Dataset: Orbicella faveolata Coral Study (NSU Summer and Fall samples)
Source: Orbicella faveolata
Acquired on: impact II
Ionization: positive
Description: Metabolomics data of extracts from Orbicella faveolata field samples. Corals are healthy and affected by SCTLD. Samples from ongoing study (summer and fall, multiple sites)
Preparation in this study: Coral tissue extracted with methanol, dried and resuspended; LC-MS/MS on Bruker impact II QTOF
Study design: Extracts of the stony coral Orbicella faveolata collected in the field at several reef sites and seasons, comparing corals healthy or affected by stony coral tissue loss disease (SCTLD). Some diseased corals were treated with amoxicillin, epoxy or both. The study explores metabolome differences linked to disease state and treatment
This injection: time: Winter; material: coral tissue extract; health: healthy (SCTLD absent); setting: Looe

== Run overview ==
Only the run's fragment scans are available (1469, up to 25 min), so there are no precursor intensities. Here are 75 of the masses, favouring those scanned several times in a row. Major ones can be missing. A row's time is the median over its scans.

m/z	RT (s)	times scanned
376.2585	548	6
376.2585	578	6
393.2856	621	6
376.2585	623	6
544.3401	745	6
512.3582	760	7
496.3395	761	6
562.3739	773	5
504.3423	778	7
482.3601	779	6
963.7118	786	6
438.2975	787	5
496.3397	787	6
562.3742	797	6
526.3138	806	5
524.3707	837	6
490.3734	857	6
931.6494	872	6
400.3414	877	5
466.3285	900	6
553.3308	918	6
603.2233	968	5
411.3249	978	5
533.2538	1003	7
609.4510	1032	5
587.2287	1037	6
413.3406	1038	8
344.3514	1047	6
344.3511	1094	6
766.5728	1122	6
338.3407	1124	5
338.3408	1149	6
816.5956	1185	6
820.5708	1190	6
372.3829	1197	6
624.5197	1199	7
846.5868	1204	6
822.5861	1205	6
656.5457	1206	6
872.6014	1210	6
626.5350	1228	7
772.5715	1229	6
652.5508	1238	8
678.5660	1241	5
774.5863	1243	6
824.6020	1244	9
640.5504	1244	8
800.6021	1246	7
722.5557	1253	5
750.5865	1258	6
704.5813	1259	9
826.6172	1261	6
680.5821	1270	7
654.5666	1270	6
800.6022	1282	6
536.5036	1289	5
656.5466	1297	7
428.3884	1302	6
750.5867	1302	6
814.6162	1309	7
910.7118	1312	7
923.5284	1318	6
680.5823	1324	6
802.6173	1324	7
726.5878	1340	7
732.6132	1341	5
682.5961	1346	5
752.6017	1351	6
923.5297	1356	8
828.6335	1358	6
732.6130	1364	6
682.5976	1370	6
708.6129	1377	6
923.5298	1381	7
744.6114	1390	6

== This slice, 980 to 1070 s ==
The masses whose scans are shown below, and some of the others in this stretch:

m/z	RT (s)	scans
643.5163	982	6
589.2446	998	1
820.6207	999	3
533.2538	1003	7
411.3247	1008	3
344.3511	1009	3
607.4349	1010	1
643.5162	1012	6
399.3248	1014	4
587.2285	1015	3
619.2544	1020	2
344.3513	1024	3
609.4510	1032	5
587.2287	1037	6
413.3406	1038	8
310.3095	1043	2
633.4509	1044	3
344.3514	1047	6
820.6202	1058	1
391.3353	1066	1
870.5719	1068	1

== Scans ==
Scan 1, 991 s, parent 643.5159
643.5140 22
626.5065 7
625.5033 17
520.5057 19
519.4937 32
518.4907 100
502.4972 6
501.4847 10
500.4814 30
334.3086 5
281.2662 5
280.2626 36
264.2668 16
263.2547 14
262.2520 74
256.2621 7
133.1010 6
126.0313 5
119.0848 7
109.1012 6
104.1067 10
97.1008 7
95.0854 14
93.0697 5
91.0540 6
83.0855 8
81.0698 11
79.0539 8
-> [M+H]+ of C36H71N2O5P; a weak lead is CCCCCCCCCC=CCCC=CC(O)C(COP(=O)(O)CCN)NC(=O)CCCCCCCCCCCCCCC or something close to it. Confidence 0.65.

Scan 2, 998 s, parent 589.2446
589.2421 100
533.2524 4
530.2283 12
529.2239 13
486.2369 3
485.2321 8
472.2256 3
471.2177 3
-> Precursor loses C2H4O2 to 529.2239. Candidate ion formulas, none certain: C34H37O9+, score 0.10. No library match.

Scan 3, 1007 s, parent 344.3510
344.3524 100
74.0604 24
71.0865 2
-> Ion C21H46NO2+, likely [M+H]+ of C21H45NO2; structure open. Confidence 0.99.
Possible structures for C21H45NO2 [M+H]+ (probability):
  1-amino-3-octadecoxypropan-2-ol, CCCCCCCCCCCCCCCCCCOCC(O)CN: 11%
  2-amino-3-octadecoxypropan-1-ol, CCCCCCCCCCCCCCCCCCOCC(N)CO: 4%
  something else: 85%

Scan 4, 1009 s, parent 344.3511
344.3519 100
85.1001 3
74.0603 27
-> Ion C21H46NO2+, likely [M+H]+ of C21H45NO2; structure open. Confidence 0.99.
Possible structures for C21H45NO2 [M+H]+ (probability):
  1-amino-3-octadecoxypropan-2-ol, CCCCCCCCCCCCCCCCCCOCC(O)CN: 11%
  2-amino-3-octadecoxypropan-1-ol, CCCCCCCCCCCCCCCCCCOCC(N)CO: 4%
  something else: 85%

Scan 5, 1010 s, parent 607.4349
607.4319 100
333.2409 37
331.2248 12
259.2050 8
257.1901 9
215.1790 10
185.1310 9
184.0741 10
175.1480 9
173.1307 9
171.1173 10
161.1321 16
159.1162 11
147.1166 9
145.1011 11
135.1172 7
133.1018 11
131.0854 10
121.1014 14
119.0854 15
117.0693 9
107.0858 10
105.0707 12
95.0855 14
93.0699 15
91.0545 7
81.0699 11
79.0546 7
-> Fragments: 333.2409 C21H33O3+, 161.1321 C12H17+, 119.0854 C9H11+. Best ion formula, uncertain: C39H59O5+.

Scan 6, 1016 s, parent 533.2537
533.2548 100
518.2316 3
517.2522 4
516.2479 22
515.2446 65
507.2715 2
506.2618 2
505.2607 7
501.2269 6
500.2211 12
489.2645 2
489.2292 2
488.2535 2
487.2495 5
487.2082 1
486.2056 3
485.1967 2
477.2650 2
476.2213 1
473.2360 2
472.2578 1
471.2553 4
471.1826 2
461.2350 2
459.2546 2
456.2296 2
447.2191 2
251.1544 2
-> Precursor loses H2O to 515.2446, CO to 505.2607. Peaks explained: 515.2446 C33H31N4O2+, 505.2607 C32H33N4O2+, 487.2495 C32H31N4O+, 471.2553 C32H31N4+. Best ion formula, uncertain: C33H33N4O3+. Confidence 0.60.

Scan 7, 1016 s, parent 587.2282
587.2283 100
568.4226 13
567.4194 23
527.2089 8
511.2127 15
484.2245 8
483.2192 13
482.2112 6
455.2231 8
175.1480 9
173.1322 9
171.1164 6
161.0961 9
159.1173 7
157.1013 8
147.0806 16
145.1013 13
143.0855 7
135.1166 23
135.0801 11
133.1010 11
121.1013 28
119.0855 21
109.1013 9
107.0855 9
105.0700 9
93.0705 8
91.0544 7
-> Precursor loses C2H4O2 to 527.2089. Small ions: 145.1013 C11H13+, 135.1166 C10H15+, 133.1010 C10H13+, 121.1013 C9H13+, 119.0855 C9H11+. No formula scored well. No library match.

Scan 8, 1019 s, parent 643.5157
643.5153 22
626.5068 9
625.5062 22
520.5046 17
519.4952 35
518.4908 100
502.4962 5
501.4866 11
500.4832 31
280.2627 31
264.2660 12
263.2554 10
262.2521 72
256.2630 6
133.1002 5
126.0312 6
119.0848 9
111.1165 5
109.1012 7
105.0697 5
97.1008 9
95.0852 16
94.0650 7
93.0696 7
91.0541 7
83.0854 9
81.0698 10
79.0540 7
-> Precursor loses H2O to 625.5062. Peaks explained: 518.4908 C34H64NO2+, 280.2627 C18H34NO+, 262.2521 C18H32N+. [M+H]+ of C36H71N2O5P; a weak lead is CCCCCCCCCC=CCCC=CC(O)C(COP(=O)(O)CCN)NC(=O)CCCCCCCCCCCCCCC or something close to it. Confidence 0.64.

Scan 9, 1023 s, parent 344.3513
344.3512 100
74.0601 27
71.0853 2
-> Fragment formulas: 74.0601 C3H8NO+, 71.0853 C5H11+. Ion C21H46NO2+, likely [M+H]+ of C21H45NO2; structure open. Confidence 0.99.
Possible structures for C21H45NO2 [M+H]+ (probability):
  1-amino-3-octadecoxypropan-2-ol, CCCCCCCCCCCCCCCCCCOCC(O)CN: 11%
  2-amino-3-octadecoxypropan-1-ol, CCCCCCCCCCCCCCCCCCOCC(N)CO: 4%
  something else: 85%

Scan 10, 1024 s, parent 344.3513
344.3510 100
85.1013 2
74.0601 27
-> Assigned ions: 85.1013 C6H13+, 74.0601 C3H8NO+. Ion C21H46NO2+, likely [M+H]+ of C21H45NO2; structure open. Confidence 0.99.
Possible structures for C21H45NO2 [M+H]+ (probability):
  1-amino-3-octadecoxypropan-2-ol, CCCCCCCCCCCCCCCCCCOCC(O)CN: 11%
  2-amino-3-octadecoxypropan-1-ol, CCCCCCCCCCCCCCCCCCOCC(N)CO: 4%
  something else: 85%

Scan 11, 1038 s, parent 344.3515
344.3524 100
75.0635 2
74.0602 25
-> Ion C21H46NO2+, likely [M+H]+ of C21H45NO2; structure open. Confidence 0.98.
Possible structures for C21H45NO2 [M+H]+ (probability):
  1-amino-3-octadecoxypropan-2-ol, CCCCCCCCCCCCCCCCCCOCC(O)CN: 10%
  2-amino-3-octadecoxypropan-1-ol, CCCCCCCCCCCCCCCCCCOCC(N)CO: 4%
  something else: 86%

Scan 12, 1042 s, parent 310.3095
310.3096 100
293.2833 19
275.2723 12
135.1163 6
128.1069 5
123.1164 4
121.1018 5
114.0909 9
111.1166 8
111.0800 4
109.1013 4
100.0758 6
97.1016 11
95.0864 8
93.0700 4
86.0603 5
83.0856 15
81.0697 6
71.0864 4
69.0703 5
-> Precursor loses NH3 to 293.2833, H2O + NH3 to 275.2723. Assigned ions: 293.2833 C20H37O+, 83.0856 C6H11+. Ion C20H40NO+, likely [M+H]+ of C20H39NO; structure open. Confidence 0.82.

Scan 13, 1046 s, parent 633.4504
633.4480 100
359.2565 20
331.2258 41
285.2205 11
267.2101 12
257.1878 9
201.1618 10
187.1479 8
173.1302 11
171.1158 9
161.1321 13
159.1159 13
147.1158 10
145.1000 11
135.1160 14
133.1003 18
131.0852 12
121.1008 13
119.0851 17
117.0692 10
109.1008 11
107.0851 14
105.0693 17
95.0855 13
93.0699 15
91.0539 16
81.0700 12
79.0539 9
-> Assigned ions: 359.2565 C23H35O3+, 331.2258 C21H31O3+, 133.1003 C10H13+. Best ion formula, uncertain: C41H61O5+.

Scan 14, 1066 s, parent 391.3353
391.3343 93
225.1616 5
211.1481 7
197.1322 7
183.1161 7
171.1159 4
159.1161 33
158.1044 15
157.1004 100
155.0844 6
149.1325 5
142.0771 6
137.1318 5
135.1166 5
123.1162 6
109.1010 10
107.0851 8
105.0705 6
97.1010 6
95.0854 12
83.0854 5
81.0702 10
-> Best ion formula, uncertain: C29H43+. Another ion of the same compound would help confirm this. Confidence 0.70.

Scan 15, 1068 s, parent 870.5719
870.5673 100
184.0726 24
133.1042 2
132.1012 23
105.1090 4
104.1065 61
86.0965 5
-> Small ions: 104.1065 C5H14NO+, 86.0965 C5H12N+. Possible markers: 104.1065 (choline). No formula scored well. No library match.

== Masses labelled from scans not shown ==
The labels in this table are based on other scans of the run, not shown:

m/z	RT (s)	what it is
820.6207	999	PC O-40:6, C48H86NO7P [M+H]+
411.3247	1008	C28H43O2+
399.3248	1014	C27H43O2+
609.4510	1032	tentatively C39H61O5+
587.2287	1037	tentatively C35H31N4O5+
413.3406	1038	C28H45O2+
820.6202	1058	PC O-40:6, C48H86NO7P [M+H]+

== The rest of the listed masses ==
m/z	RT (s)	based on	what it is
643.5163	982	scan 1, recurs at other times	tentatively CCCCCCCCCC=CCCC=CC(O)C(COP(=O)(O)CCN)NC(=O)CCCCCCCCCCCCCCC or an isomer, C36H71N2O5P [M+H]+ (perhaps background, or a peak's tail)
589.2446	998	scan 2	unknown
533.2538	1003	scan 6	tentatively C33H33N4O3+
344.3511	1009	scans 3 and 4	probably C21H45NO2 [M+H]+
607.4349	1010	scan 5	tentatively C39H59O5+
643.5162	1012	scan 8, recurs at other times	tentatively CCCCCCCCCC=CCCC=CC(O)C(COP(=O)(O)CCN)NC(=O)CCCCCCCCCCCCCCC or an isomer, C36H71N2O5P [M+H]+ (perhaps background, or a peak's tail)
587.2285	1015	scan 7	unknown
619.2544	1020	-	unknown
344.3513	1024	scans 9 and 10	probably C21H45NO2 [M+H]+
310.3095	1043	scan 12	probably C20H39NO [M+H]+
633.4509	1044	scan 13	tentatively C41H61O5+
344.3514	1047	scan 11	probably C21H45NO2 [M+H]+
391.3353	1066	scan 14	tentatively C29H43+
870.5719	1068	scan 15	unknown